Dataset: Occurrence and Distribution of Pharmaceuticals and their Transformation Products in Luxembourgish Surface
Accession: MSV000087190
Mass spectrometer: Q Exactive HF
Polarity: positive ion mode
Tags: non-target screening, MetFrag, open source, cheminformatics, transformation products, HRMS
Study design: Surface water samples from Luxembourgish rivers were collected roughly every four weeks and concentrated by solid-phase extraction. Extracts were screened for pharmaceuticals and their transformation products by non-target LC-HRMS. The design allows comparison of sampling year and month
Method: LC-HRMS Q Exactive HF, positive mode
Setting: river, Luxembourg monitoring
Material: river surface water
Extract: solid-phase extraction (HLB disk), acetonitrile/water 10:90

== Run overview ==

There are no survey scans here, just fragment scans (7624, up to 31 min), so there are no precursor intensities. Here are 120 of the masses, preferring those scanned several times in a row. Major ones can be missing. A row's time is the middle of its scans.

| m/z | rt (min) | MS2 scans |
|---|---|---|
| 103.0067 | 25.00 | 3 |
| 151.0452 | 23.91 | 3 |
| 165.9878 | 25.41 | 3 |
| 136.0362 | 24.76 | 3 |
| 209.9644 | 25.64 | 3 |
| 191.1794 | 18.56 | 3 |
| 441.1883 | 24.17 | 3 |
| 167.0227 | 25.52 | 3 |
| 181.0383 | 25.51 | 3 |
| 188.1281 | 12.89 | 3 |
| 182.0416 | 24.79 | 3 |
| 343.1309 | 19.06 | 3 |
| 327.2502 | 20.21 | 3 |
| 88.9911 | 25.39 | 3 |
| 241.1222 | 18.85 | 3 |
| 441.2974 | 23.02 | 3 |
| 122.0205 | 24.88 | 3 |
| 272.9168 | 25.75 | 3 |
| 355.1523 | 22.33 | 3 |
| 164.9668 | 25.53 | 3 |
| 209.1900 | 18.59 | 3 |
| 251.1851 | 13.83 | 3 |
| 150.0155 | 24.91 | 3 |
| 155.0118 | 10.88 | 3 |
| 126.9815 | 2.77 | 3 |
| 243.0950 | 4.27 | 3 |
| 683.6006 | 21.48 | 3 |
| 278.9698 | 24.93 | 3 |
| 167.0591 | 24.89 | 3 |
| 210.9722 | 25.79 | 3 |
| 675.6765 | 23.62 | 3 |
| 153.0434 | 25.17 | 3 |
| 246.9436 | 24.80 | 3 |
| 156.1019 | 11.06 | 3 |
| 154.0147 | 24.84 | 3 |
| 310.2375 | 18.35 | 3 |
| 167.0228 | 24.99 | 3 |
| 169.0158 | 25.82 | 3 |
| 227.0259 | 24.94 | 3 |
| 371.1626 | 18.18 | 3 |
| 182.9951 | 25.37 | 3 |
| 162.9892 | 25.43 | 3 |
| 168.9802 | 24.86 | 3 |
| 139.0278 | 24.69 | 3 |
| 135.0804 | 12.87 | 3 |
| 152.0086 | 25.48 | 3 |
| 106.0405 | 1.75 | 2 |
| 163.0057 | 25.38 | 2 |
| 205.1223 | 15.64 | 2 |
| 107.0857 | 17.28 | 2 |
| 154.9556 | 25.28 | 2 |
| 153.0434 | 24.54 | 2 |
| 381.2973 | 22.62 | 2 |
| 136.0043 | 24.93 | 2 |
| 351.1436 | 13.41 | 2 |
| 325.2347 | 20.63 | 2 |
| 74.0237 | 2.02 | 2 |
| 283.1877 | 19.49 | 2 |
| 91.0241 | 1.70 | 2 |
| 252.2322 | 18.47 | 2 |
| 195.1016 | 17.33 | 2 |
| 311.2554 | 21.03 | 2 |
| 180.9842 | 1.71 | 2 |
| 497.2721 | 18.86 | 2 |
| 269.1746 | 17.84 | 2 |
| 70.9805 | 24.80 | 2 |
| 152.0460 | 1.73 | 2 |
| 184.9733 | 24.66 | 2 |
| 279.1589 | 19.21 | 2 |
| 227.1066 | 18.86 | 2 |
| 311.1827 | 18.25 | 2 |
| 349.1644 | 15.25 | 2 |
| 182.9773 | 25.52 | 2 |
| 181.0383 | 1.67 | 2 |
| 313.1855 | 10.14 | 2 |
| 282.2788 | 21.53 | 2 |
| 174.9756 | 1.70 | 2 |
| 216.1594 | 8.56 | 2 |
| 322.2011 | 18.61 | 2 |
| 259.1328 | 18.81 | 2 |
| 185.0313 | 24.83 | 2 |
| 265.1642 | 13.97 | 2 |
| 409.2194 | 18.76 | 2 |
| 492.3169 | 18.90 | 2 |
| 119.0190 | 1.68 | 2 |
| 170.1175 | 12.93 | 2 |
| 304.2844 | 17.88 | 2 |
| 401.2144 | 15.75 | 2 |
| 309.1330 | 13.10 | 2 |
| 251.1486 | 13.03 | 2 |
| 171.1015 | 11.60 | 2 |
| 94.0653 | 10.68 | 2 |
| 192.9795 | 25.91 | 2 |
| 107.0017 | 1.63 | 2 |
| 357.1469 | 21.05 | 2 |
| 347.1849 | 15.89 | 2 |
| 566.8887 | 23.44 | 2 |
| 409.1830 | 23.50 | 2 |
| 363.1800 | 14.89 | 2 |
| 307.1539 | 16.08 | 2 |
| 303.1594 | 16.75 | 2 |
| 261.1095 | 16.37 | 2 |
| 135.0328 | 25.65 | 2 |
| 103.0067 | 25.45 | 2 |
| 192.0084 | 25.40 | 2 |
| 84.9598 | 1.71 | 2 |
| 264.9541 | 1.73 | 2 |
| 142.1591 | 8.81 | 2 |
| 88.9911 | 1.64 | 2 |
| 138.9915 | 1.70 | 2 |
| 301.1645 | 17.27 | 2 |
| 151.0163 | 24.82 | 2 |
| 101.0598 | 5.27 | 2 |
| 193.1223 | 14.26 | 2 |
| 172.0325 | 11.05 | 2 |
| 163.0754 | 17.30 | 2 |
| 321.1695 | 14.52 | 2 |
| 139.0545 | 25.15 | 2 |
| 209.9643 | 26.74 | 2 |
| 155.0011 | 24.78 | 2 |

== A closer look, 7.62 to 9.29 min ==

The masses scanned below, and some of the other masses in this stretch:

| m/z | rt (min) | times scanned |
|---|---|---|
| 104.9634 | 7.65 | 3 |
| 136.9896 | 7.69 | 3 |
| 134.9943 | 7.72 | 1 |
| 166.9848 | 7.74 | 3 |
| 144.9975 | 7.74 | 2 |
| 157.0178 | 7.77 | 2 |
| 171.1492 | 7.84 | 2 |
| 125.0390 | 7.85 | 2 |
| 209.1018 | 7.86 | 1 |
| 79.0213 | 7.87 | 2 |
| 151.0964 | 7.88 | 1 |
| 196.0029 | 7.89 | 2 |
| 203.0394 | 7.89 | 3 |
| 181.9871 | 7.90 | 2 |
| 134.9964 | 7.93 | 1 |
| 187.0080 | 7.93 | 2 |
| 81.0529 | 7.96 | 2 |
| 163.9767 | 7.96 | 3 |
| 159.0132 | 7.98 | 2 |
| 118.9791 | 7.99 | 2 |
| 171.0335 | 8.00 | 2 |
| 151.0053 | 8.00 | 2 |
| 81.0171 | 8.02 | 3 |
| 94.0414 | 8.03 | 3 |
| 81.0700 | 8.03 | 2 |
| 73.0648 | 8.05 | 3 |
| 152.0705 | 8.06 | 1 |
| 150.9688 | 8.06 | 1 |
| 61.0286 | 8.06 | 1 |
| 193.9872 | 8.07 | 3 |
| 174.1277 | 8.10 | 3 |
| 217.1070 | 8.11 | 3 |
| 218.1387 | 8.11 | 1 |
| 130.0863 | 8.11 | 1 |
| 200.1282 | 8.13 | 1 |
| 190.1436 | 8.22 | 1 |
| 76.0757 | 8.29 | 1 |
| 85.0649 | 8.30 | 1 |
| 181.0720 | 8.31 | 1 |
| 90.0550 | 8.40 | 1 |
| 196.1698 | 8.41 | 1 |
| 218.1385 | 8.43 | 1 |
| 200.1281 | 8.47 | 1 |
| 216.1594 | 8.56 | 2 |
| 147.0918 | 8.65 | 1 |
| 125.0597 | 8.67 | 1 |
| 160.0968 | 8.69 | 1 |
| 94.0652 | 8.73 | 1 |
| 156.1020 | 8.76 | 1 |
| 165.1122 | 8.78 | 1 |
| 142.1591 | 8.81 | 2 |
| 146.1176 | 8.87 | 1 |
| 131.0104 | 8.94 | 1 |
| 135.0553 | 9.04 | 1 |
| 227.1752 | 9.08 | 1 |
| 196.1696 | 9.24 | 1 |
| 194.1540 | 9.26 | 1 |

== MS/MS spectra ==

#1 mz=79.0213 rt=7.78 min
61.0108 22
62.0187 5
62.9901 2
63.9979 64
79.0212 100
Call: Best structure, with high confidence: Dimethyl sulfoxide, C[S+](C)[O-] (C2H6OS, [M+H]+). Estimated probability 0.90.
Annotated peaks: m/z 61.0108 C2H5S+ (H2O lost); m/z 79.0212 C2H7OS+ (precursor)
Chance of each structure for C2H6OS [M+H]+: Dimethyl sulfoxide, C[S+](C)[O-] (0.90); something else (0.10)

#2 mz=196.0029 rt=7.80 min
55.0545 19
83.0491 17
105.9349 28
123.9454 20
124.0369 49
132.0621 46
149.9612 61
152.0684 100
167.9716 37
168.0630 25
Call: Reads as iron adduct ion (FeC4H12O5+). A better scan would help confirm this. Estimated probability 0.95.

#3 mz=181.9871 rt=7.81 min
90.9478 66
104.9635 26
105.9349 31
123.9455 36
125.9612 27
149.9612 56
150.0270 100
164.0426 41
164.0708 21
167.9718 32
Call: Likely inorganic or metal-containing ion. Estimated probability 0.80.

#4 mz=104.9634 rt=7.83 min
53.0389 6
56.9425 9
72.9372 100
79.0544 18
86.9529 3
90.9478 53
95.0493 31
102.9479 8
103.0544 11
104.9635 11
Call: Reads as iron adduct ion (FeCH5O2+). Estimated probability 0.97.

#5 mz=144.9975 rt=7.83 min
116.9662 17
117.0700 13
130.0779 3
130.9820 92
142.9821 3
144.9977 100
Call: Likely inorganic or metal-containing ion. Estimated probability 0.80.

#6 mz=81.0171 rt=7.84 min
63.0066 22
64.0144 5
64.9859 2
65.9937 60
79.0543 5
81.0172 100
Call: Precursor loses H2O to 63.0066.

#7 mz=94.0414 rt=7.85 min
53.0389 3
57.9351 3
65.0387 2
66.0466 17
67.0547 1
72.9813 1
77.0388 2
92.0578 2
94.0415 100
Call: Precursor loses CO to 66.0466. By mass alone: 77.0388 C6H5+, 65.0387 C5H5+, 53.0389 C4H5+.

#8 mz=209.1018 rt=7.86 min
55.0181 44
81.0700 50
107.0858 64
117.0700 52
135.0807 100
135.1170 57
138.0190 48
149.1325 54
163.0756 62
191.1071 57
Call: Ion formula probably C8H17O6+. The call may need more than this one scan.

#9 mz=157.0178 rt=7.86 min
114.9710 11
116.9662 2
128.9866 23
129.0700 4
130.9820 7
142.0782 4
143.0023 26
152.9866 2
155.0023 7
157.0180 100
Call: Precursor loses C2H4 to 128.9866, C3H6 to 114.9710.

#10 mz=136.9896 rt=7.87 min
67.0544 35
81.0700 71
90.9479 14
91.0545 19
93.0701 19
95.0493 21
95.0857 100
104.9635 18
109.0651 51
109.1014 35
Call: Precursor loses CH4O to 104.9635, C2H6O to 90.9479.

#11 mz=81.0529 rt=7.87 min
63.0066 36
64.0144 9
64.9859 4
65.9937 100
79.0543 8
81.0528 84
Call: Ion formula probably C5H6N+. What was isolated is the M+1 isotope of that ion.

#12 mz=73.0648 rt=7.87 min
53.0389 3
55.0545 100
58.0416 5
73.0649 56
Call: Ion C4H9O+, likely [M+H]+ of C4H8O; structure open. Estimated probability 0.95.
Annotated peaks: m/z 55.0545 C4H7+ (H2O lost); m/z 73.0649 C4H9O+ (precursor)
Chance of each structure for C4H8O [M+H]+: Butanone, CCC(C)=O (0.47); 2-methylpropanal, CC(C)C=O (0.11); something else (0.42)

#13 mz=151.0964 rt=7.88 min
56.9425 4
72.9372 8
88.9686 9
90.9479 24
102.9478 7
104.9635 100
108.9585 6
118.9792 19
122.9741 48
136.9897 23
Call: Ion C6H15O4+, likely [M+H]+ of C6H14O4; structure open. Some main peaks are unassigned, so the spectrum may be mixed.

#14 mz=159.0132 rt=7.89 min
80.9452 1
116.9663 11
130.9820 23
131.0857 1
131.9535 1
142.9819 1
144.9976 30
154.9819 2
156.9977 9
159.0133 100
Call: Precursor loses C2H4 to 130.9820, C3H6 to 116.9663.

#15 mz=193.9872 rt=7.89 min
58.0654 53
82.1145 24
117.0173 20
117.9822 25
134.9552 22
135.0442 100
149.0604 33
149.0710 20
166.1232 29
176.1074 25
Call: Unassigned.

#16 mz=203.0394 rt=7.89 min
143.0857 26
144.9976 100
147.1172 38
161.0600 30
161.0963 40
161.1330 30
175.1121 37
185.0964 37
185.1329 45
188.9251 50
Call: No confident match or formula.

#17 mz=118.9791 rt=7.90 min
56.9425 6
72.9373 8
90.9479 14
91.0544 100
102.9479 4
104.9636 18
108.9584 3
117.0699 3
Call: Precursor loses C2H4 to 90.9479.

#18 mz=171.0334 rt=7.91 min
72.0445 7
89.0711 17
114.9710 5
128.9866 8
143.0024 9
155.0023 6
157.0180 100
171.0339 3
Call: Reads as calcium adduct ion (CaC7H10NNa+). Estimated probability 0.72.

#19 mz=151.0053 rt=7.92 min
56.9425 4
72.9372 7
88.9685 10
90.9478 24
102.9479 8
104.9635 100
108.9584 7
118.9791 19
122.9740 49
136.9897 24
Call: Likely inorganic or metal-containing ion. Estimated probability 0.80.

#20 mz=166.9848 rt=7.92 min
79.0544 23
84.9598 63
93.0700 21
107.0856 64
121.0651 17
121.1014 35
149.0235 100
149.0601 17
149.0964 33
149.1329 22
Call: Unknown.

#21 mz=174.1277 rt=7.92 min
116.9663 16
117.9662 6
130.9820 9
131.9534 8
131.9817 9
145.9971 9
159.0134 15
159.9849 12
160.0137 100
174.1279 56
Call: Ion formula probably C12H16N+. The call may need more than this one scan. Some main peaks are unassigned, so the spectrum may be mixed.

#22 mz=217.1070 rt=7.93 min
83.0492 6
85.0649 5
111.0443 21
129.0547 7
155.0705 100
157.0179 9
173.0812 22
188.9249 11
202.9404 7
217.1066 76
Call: Ion C10H17O5+, likely [M+H]+ of C10H16O5; structure open. Estimated probability 0.81.
Annotated peaks: m/z 83.0492 C5H7O+; m/z 85.0649 C5H9O+; m/z 111.0443 C6H7O2+; m/z 129.0547 C6H9O3+ (C4H8O2 lost); m/z 155.0705 C8H11O3+ (C2H6O2 lost); m/z 173.0812 C8H13O4+ (C2H4O lost); m/z 217.1066 C10H17O5+ (precursor)
Chance of each structure: Lactone G (AA-DEG), O=C1CCCCC(=O)OCCOCCO1 as [M+H]+ (0.21); bis(2-hydroxyethyl) hexanedioate, O=C(CCCCC(=O)OCCO)OCCO as [M+H-H2O]+ (0.06); something else (0.73)

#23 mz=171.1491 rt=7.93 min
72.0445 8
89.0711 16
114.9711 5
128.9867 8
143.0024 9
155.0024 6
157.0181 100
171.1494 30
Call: Ion formula probably C9H19N2O+. Some main peaks are unassigned, so the spectrum may be mixed.

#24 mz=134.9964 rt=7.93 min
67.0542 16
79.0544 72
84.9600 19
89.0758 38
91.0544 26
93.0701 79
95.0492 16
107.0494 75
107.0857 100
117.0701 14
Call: Unassigned.

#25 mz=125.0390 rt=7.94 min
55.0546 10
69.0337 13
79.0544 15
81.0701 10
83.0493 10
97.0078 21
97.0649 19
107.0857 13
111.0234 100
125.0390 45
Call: Precursor loses C2H4 to 97.0078.

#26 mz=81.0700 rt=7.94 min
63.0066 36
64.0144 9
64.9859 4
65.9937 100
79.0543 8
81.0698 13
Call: The ion is C6H9+. May be an in-source fragment.

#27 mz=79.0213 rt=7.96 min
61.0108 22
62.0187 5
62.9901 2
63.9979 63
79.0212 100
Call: Best structure, with high confidence: Dimethyl sulfoxide, C[S+](C)[O-] (C2H6OS, [M+H]+). Estimated probability 0.90.
Annotated peaks: m/z 61.0108 C2H5S+ (H2O lost); m/z 79.0212 C2H7OS+ (precursor)
Chance of each structure for C2H6OS [M+H]+: Dimethyl sulfoxide, C[S+](C)[O-] (0.90); something else (0.10)

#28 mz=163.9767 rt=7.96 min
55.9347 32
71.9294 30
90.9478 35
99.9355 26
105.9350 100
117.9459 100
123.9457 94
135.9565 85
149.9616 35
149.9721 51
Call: Likely inorganic or metal-containing ion. Estimated probability 0.80.

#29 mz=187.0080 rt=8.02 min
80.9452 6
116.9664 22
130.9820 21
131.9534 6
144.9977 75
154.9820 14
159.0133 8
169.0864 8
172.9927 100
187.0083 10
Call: Precursor loses CH4O to 154.9820, C2H2O to 144.9977.

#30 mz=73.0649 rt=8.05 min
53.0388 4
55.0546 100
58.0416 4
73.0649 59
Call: Ion C4H9O+, likely [M+H]+ of C4H8O; structure open. Estimated probability 0.95. Likely class: Organooxygen compounds.
Annotated peaks: m/z 55.0546 C4H7+ (H2O lost); m/z 73.0649 C4H9O+ (precursor)
Chance of each structure for C4H8O [M+H]+: Butanone, CCC(C)=O (0.47); 2-methylpropanal, CC(C)C=O (0.11); something else (0.42)

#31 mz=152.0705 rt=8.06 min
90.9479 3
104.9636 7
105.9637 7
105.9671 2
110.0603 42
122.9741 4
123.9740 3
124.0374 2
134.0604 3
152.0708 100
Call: Likely Acetaminophen, CC(=O)Nc1ccc(O)cc1 (C8H9NO2, [M+H]+). Estimated probability 0.71.
Annotated peaks: m/z 110.0603 C6H8NO+ (C2H2O lost); m/z 134.0604 C8H8NO+ (H2O lost); m/z 152.0708 C8H10NO2+ (precursor)
Chance of each structure for C8H9NO2 [M+H]+: Acetaminophen, CC(=O)Nc1ccc(O)cc1 (0.71); 2-Acetamidophenol, CC(=O)Nc1ccccc1O (0.03); something else (0.26)

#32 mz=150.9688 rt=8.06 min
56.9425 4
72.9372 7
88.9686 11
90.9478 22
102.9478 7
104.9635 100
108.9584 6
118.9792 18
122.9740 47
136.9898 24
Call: Likely inorganic or metal-containing ion. Estimated probability 0.80.

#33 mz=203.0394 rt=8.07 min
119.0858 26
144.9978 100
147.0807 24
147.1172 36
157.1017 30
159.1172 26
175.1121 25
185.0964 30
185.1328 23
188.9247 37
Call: No annotation.

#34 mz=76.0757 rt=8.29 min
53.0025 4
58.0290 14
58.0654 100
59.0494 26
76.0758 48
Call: Ion C3H10NO+, likely [M+H]+ of C3H9NO; structure open. Estimated probability 0.97.
Annotated peaks: m/z 58.0654 C3H8N+ (H2O lost); m/z 59.0494 C3H7O+ (NH3 lost); m/z 76.0758 C3H10NO+ (precursor)
Chance of each structure for C3H9NO [M+H]+: Alaninol, CC(N)CO (0.34); 3-Amino-1-propanol, NCCCO (0.06); 1-Amino-2-propanol, CC(O)CN (0.04); something else (0.56)

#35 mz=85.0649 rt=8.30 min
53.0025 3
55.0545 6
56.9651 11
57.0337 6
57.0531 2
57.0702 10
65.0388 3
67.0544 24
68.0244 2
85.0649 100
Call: The ion is C5H9O+. Estimated probability 1.00.
Annotated peaks: m/z 55.0545 C4H7+ (CH2O lost); m/z 57.0337 C3H5O+ (C2H4 lost); m/z 57.0702 C4H9+ (CO lost); m/z 67.0544 C5H7+ (H2O lost); m/z 85.0649 C5H9O+ (precursor)

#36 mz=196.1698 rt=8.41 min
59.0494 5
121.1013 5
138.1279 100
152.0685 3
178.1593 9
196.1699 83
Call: The ion is C12H22NO+. Estimated probability 0.99.
Annotated peaks: m/z 59.0494 C3H7O+; m/z 121.1013 C9H13+ (C3H9NO lost); m/z 138.1279 C9H16N+ (C3H6O lost); m/z 178.1593 C12H20N+ (H2O lost); m/z 196.1699 C12H22NO+ (precursor)

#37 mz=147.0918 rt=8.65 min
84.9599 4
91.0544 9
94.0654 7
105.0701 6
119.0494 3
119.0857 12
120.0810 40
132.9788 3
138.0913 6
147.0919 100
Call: The ion is C9H11N2+. Estimated probability 1.00.
Annotated peaks: m/z 91.0544 C7H7+ (C2H4N2 lost); m/z 94.0654 C6H8N+ (C3H3N lost); m/z 105.0701 C8H9+ (CH2N2 lost); m/z 120.0810 C8H10N+ (HCN lost); m/z 147.0919 C9H11N2+ (precursor)
Chance of each structure for C9H12N2O [M+H-H2O]+: NC(=O)C(N)Cc1ccccc1 (0.10); something else (0.90)

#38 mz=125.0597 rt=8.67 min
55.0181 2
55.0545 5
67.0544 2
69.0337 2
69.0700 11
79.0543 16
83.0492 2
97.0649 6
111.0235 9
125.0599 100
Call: The ion is C7H9O2+. Estimated probability 1.00.
Annotated peaks: m/z 55.0181 C3H3O+ (C4H6O lost); m/z 55.0545 C4H7+ (C3H2O2 lost); m/z 67.0544 C5H7+ (C2H2O2 lost); m/z 69.0337 C4H5O+ (C3H4O lost); m/z 69.0700 C5H9+ (C2O2 lost); m/z 79.0543 C6H7+ (CH2O2 lost); m/z 83.0492 C5H7O+ (C2H2O lost); m/z 97.0649 C6H9O+ (CO lost); m/z 125.0599 C7H9O2+ (precursor)

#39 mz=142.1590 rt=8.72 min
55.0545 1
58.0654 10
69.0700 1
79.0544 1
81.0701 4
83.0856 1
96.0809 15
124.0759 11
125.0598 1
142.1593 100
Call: Ion formula probably C9H20N+.

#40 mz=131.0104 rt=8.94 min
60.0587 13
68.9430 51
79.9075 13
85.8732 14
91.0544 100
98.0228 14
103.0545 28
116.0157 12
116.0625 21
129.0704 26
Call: Unknown.

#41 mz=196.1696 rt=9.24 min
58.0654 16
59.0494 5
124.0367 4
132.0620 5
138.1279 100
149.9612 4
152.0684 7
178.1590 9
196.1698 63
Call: The ion is C12H22NO+. A better scan would help confirm this. Estimated probability 0.96.
Annotated peaks: m/z 58.0654 C3H8N+; m/z 59.0494 C3H7O+; m/z 138.1279 C9H16N+ (C3H6O lost); m/z 178.1590 C12H20N+ (H2O lost); m/z 196.1698 C12H22NO+ (precursor)
Chance of each structure for C12H21NO [M+H]+: CC(C)C=C1CCC(CN(C)C)C1=O (0.04); 2-butylidene-5-[(dimethylamino)methyl]cyclopentan-1-one, CCCC=C1CCC(CN(C)C)C1=O (0.04); Calyxamine B, CC(=O)C=C1CC(C)(C)NC(C)(C)C1 (0.04); something else (0.88)

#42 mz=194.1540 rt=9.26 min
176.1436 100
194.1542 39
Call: Ion C12H20NO+, likely [M+H]+ of C12H19NO; structure open. Estimated probability 0.99.
Annotated peaks: m/z 176.1436 C12H18N+ (H2O lost); m/z 194.1542 C12H20NO+ (precursor)
Chance of each structure for C12H19NO [M+H]+: Etafedrine, CCN(C)C(C)C(O)c1ccccc1 (0.29); 2-(methylamino)-1-(4-propan-2-ylphenyl)ethanol, CNCC(O)c1ccc(C(C)C)cc1 (0.06); 2-(butylamino)-1-phenylethanol, CCCCNCC(O)c1ccccc1 (0.03); something else (0.62)

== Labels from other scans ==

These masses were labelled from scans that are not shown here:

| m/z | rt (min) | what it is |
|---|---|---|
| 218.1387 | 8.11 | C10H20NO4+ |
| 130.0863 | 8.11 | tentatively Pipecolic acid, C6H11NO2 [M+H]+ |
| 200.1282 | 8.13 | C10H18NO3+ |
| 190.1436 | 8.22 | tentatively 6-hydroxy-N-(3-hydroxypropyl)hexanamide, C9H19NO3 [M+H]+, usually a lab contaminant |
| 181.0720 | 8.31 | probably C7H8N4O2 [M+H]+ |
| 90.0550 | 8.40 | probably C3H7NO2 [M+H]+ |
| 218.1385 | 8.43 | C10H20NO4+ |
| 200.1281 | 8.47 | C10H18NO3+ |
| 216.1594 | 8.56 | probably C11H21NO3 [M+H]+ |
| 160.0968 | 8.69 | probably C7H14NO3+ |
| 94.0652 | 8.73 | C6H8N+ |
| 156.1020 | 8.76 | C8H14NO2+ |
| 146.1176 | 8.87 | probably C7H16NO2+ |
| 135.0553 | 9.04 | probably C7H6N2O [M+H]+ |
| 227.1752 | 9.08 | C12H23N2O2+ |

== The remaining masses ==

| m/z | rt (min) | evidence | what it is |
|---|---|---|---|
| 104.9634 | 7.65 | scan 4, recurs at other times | probably an iron adduct ion (perhaps background, or a peak's tail) |
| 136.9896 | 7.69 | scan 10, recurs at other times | not assigned (perhaps background, or a peak's tail) |
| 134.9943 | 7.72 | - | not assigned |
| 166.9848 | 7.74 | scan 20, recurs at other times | not assigned (perhaps background, or a peak's tail) |
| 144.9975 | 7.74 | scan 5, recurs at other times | probably an inorganic or metal-containing ion (perhaps background, or a peak's tail) |
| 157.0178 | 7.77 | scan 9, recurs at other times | not assigned (perhaps background, or a peak's tail) |
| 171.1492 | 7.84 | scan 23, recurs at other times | tentatively C9H19N2O+ (the spectrum may be mixed) (perhaps background, or a peak's tail) |
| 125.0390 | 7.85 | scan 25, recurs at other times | not assigned (perhaps background, or a peak's tail) |
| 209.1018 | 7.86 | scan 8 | tentatively C8H17O6+ |
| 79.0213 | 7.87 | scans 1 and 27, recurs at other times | Dimethyl sulfoxide, C2H6OS [M+H]+, usually a lab contaminant (perhaps background, or a peak's tail) |
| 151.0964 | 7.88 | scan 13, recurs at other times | probably C6H14O4 [M+H]+ (the spectrum may be mixed) (perhaps background, or a peak's tail) |
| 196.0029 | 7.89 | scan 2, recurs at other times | probably an iron adduct ion (perhaps background, or a peak's tail) |
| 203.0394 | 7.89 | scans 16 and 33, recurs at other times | not assigned (perhaps background, or a peak's tail) |
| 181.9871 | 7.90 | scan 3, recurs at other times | probably an inorganic or metal-containing ion (perhaps background, or a peak's tail) |
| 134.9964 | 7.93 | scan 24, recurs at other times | not assigned (perhaps background, or a peak's tail) |
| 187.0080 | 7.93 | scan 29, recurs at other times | not assigned (perhaps background, or a peak's tail) |
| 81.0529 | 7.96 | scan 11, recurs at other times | perhaps an isotope peak of C5H6N+ (perhaps background, or a peak's tail) |
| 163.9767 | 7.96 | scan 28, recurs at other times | probably an inorganic or metal-containing ion (perhaps background, or a peak's tail) |
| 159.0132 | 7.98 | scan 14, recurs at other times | not assigned (perhaps background, or a peak's tail) |
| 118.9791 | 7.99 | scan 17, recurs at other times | not assigned (perhaps background, or a peak's tail) |
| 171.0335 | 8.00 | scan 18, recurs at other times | probably a calcium adduct ion (perhaps background, or a peak's tail) |
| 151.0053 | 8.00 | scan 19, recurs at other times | probably an inorganic or metal-containing ion (perhaps background, or a peak's tail) |
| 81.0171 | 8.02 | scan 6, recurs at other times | not assigned (perhaps background, or a peak's tail) |
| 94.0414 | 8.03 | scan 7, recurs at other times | not assigned (perhaps background, or a peak's tail) |
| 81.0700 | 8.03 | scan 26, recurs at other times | probably C6H9+ (perhaps background, or a peak's tail) |
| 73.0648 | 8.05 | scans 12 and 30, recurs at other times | probably C4H8O [M+H]+ (perhaps background, or a peak's tail) |
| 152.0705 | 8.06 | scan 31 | likely Acetaminophen, C8H9NO2 [M+H]+ |
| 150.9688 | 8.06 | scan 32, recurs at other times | probably an inorganic or metal-containing ion (perhaps background, or a peak's tail) |
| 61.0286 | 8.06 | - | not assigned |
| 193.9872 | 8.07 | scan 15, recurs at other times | not assigned (perhaps background, or a peak's tail) |
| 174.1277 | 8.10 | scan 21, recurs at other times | tentatively C12H16N+ (the spectrum may be mixed) (perhaps background, or a peak's tail) |
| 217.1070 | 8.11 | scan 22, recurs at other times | probably C10H16O5 [M+H]+ (perhaps background, or a peak's tail) |
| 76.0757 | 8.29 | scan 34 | probably C3H9NO [M+H]+ |
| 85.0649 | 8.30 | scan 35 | C5H9O+ |
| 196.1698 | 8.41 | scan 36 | C12H22NO+ |
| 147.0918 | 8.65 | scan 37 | C9H11N2+ |
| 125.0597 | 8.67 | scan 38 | C7H9O2+ |
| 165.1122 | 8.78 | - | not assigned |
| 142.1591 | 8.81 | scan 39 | tentatively C9H20N+ |
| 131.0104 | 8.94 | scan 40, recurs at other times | not assigned (perhaps background, or a peak's tail) |
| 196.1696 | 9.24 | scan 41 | probably C12H22NO+ |
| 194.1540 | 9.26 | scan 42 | probably C12H19NO [M+H]+ |